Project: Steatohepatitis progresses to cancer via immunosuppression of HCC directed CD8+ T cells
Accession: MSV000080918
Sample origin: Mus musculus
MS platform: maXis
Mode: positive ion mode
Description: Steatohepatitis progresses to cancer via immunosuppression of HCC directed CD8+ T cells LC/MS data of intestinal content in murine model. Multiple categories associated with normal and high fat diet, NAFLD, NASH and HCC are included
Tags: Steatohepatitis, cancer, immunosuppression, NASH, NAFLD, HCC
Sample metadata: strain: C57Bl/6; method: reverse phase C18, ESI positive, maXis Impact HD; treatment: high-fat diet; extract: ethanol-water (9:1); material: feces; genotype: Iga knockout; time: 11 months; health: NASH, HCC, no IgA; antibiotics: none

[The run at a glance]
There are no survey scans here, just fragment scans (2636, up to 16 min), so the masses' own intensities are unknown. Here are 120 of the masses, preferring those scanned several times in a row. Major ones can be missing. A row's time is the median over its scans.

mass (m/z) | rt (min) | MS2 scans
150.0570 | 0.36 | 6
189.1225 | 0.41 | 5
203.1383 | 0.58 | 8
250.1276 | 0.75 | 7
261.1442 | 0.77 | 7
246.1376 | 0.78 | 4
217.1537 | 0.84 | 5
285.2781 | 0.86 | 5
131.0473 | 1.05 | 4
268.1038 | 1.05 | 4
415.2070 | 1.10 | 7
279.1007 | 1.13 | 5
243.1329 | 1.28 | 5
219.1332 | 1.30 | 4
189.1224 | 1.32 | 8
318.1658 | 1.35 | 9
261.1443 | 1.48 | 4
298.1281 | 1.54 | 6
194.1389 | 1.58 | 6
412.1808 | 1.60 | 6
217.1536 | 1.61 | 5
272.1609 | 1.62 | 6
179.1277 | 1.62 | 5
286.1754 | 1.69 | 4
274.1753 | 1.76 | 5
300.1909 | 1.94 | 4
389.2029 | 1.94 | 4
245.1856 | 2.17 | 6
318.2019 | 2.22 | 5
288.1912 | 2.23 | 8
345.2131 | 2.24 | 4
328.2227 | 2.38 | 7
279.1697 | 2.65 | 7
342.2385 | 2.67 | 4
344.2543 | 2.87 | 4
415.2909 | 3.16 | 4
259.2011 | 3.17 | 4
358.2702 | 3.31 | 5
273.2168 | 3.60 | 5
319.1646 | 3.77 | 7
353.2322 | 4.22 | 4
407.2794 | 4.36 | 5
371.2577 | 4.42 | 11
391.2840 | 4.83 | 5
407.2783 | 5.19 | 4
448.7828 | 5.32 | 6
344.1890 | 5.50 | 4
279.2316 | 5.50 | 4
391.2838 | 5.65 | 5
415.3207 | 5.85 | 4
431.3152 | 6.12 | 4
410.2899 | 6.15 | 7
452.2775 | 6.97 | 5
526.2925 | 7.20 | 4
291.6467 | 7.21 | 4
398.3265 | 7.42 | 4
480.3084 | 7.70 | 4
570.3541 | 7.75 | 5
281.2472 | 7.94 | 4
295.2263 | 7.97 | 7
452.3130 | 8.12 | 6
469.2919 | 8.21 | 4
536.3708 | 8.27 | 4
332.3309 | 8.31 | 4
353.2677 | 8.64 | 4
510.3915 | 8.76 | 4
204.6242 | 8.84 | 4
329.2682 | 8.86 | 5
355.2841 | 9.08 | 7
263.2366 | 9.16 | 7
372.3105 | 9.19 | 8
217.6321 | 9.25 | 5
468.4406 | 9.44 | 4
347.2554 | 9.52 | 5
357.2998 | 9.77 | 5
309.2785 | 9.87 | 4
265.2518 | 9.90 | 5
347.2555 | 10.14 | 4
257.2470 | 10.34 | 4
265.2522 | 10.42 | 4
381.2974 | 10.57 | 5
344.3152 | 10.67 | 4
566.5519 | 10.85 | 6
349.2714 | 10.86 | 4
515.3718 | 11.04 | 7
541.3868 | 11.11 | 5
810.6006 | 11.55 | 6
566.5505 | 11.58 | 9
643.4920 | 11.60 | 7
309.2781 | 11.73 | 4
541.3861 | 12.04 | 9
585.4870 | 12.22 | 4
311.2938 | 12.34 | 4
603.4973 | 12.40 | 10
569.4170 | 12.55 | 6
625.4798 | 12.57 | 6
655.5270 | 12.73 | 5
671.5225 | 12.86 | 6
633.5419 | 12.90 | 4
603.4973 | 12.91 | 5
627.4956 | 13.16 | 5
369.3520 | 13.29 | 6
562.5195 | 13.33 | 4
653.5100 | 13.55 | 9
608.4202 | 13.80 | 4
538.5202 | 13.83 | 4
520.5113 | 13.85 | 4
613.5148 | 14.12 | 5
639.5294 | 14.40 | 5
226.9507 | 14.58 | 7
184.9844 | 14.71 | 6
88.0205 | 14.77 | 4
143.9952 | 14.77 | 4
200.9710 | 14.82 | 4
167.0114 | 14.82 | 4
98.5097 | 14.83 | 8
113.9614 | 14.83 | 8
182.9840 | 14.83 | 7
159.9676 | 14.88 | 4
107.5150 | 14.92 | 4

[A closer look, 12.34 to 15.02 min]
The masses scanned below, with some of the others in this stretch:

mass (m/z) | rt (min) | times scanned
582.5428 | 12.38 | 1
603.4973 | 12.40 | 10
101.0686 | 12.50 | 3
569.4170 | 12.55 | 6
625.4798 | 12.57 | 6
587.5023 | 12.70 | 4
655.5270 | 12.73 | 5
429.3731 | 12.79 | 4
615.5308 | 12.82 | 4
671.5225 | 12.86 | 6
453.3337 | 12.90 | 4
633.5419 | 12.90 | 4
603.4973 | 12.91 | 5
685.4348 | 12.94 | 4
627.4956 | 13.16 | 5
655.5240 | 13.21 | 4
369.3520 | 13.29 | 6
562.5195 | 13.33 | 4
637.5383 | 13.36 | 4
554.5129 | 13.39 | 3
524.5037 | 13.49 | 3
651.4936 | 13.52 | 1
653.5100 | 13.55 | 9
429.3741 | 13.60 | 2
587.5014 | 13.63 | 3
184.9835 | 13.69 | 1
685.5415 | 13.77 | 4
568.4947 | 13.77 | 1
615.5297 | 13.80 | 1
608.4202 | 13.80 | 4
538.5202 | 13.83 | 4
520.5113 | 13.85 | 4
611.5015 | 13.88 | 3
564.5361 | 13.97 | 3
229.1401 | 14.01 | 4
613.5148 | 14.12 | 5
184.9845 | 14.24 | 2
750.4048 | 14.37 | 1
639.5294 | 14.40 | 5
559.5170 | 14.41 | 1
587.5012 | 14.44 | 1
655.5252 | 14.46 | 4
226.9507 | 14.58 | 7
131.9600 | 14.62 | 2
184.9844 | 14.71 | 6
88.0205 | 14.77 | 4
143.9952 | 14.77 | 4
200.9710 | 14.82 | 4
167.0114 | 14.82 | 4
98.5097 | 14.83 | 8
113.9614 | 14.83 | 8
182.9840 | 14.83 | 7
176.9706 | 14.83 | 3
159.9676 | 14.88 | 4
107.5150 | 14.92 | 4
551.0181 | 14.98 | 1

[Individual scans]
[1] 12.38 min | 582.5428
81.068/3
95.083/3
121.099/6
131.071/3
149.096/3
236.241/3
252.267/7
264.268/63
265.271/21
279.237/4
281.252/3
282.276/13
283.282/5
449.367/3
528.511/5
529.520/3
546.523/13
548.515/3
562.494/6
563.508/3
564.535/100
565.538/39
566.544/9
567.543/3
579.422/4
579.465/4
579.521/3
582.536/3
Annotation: Likely formula C36H71NO4 ([M+H]+, ion C36H72NO4+). Class: Sphingolipids.
Peaks:
- m/z 564.535 C36H70NO3+ (loss of H2O)
- m/z 546.523 C36H68NO2+ (loss of 2 H2O)
- m/z 528.511 C36H66NO+ (loss of 3 H2O)
- m/z 282.276 C18H36NO+
- m/z 264.268 C18H34N+
- m/z 252.267 C17H34N+

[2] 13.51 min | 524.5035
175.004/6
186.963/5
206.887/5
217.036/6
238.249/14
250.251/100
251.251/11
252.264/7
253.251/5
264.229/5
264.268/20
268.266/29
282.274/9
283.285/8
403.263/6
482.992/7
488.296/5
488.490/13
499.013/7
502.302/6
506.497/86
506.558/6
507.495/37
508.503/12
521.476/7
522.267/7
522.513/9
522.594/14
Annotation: Ion formula probably C33H66NO3+. A better scan would help confirm this.

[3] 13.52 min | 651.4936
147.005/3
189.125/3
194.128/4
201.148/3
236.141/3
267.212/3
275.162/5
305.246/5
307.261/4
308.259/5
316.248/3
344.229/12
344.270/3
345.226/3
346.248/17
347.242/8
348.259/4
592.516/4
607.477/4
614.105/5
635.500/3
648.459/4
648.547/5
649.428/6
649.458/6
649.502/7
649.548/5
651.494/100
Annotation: Ion formula probably C40H68NaO5+. Another ion of the same compound would help confirm this.

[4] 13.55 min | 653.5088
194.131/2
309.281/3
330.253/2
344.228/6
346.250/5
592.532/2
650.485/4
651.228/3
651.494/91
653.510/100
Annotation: Ion formula probably C40H70NaO5+. Another ion of the same compound would help confirm this.

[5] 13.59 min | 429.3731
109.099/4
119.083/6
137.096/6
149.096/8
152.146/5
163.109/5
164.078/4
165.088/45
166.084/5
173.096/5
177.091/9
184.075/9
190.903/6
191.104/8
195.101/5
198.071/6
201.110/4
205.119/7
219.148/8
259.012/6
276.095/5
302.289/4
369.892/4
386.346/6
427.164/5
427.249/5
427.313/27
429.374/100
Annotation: Composition C29H49O2+; not identified further.

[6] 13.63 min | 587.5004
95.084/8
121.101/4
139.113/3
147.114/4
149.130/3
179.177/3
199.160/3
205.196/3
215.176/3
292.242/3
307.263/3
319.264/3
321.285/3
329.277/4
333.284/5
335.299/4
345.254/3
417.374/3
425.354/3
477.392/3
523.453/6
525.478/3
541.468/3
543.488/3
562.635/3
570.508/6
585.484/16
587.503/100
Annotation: Ion formula probably C38H67O4+. A better scan would help confirm this.

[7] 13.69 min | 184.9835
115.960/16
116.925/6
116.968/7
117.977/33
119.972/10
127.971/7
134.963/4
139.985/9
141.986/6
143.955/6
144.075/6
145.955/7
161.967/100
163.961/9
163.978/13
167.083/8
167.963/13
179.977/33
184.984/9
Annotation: Reads as inorganic or metal-containing ion. A better scan would help confirm this.

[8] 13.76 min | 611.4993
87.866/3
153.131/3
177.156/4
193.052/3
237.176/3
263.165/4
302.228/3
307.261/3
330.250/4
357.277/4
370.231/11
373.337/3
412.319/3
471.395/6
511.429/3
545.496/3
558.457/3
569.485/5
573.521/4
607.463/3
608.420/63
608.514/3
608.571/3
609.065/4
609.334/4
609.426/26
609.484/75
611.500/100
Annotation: Ion formula probably C40H67O4+. A better scan would help confirm this.

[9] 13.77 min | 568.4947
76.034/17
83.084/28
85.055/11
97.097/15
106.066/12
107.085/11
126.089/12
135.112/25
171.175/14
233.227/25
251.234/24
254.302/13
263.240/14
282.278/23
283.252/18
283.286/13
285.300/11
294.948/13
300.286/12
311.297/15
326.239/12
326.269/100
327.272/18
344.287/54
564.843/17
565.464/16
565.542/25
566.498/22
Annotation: Ion formula probably C34H66NO5+. Some main peaks are unassigned, so the spectrum may be mixed.

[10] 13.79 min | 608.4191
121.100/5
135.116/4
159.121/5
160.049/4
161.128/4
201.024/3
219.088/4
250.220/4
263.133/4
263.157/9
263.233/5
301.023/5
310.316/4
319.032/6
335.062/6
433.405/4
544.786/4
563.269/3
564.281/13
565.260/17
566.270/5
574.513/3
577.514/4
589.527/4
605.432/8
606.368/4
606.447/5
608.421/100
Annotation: Small ions: 135.116 C10H15+, 121.100 C9H13+.

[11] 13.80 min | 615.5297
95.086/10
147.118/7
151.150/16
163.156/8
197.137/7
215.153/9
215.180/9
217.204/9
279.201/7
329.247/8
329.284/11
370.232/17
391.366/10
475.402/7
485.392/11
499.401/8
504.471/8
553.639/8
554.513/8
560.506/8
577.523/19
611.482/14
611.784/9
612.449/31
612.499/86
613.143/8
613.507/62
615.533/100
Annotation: Ion formula probably C40H71O4+. A better scan would help confirm this. Some main peaks are unassigned, so the spectrum may be mixed.

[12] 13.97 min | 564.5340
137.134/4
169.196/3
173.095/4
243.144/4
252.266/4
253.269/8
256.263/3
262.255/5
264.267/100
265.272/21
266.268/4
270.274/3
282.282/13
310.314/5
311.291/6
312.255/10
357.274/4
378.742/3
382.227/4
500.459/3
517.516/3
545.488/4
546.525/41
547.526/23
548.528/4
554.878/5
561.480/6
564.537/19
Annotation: Tentatively the lipid Cer 36:2;O2 (C36H69NO3, [M+H]+). A better scan would help confirm this.
Peaks:
- m/z 564.537 C36H70NO3+ precursor
- m/z 546.525 C36H68NO2+ (loss of H2O)
- m/z 311.291 C20H39O2+
- m/z 264.267 C18H34N+

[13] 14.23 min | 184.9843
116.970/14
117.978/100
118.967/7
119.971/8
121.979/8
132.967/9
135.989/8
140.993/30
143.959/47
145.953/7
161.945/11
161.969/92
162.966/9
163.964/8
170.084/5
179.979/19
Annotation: Reads as inorganic or metal-containing ion.

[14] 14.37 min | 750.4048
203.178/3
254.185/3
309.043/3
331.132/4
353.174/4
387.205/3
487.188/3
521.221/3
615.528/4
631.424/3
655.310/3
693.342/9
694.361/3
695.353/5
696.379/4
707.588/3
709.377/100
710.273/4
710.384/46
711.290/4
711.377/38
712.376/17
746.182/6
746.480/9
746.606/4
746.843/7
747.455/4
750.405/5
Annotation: Tentative formulas, best first: C39H60NO13+, score 0.21.

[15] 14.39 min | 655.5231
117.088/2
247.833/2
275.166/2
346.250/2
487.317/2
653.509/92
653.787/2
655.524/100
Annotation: Ion formula probably C40H72NaO5+. A better scan would help confirm this.

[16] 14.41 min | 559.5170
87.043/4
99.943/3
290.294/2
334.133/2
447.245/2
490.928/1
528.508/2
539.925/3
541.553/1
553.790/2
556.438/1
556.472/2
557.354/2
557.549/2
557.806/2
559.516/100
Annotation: Composition C34H68N2NaO2+; not identified further. Another ion of the same compound would help confirm this.

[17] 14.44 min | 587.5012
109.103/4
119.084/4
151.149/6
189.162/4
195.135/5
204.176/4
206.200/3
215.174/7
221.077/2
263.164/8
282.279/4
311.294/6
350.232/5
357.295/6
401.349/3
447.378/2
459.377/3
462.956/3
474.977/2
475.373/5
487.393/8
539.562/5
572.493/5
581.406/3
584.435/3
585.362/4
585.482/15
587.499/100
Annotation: Ion formula probably C38H67O4+. A better scan would help confirm this.

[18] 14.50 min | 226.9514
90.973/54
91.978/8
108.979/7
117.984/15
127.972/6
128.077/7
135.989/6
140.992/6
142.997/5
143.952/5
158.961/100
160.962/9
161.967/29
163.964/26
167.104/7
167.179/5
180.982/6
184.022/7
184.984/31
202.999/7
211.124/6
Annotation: Reads as salt cluster ion.

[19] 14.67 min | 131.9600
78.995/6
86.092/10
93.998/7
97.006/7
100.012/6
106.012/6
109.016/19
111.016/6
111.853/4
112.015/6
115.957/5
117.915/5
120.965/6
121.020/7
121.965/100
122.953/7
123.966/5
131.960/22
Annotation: Reads as inorganic or metal-containing ion. A better scan would help confirm this.

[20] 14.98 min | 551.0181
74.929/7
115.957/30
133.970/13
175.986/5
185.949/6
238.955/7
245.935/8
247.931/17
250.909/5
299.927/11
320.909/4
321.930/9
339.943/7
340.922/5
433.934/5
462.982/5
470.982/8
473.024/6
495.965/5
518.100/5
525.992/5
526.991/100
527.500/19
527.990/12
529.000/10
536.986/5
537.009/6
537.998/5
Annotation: Reads as inorganic or metal-containing ion.

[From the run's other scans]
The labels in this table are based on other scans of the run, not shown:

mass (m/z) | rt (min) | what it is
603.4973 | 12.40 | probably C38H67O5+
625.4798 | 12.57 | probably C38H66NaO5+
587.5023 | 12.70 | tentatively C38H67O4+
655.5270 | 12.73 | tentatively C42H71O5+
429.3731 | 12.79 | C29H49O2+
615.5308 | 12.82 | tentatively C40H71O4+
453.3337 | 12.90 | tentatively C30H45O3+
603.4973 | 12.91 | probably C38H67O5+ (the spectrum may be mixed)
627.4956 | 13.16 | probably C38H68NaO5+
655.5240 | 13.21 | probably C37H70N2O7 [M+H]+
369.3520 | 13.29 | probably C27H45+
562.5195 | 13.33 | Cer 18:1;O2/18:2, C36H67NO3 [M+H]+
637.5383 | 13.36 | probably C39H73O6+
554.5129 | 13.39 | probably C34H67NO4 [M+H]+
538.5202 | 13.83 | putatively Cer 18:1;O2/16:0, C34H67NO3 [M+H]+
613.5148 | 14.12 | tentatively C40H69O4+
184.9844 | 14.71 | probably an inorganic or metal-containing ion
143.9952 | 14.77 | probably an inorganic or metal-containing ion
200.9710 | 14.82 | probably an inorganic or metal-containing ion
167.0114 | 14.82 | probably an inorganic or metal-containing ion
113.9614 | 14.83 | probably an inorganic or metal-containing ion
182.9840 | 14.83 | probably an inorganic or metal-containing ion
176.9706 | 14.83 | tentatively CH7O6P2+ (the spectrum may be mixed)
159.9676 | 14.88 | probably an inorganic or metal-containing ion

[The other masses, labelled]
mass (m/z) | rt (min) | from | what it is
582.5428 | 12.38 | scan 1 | probably C36H71NO4 [M+H]+
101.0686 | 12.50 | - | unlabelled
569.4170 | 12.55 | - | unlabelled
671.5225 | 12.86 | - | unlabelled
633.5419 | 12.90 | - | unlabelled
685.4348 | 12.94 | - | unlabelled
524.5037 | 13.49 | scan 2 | tentatively C33H66NO3+
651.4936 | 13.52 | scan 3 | tentatively C40H68NaO5+
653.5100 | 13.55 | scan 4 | tentatively C40H70NaO5+
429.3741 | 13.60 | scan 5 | probably C29H49O2+
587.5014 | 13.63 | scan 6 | tentatively C38H67O4+
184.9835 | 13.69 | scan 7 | probably an inorganic or metal-containing ion
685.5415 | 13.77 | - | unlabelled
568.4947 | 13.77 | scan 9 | tentatively C34H66NO5+ (the spectrum may be mixed)
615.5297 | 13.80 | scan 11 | tentatively C40H71O4+ (the spectrum may be mixed)
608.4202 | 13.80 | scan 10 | unlabelled
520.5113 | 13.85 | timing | probably [M+H-H2O]+ of the molecule that gives 538.5202 (putatively Cer 18:1;O2/16:0)
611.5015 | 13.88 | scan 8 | tentatively C40H67O4+
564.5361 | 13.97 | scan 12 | tentatively Cer 36:2;O2, C36H69NO3 [M+H]+
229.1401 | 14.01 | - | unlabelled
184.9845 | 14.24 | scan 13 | probably an inorganic or metal-containing ion
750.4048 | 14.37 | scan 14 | unlabelled
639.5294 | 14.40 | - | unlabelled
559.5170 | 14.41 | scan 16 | probably C34H68N2NaO2+
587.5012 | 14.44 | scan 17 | tentatively C38H67O4+
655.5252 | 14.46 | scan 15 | tentatively C40H72NaO5+
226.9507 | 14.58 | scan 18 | probably a salt cluster ion
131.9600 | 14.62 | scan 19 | probably an inorganic or metal-containing ion
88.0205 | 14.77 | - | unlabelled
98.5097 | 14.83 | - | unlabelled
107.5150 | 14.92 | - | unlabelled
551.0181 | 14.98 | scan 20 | probably an inorganic or metal-containing ion

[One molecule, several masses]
- At 13.83 min, 2 masses probably come from one molecule, putatively Cer 18:1;O2/16:0 (C34H67NO3): 538.5202 [M+H]+ and 520.5113 [M+H-H2O]+.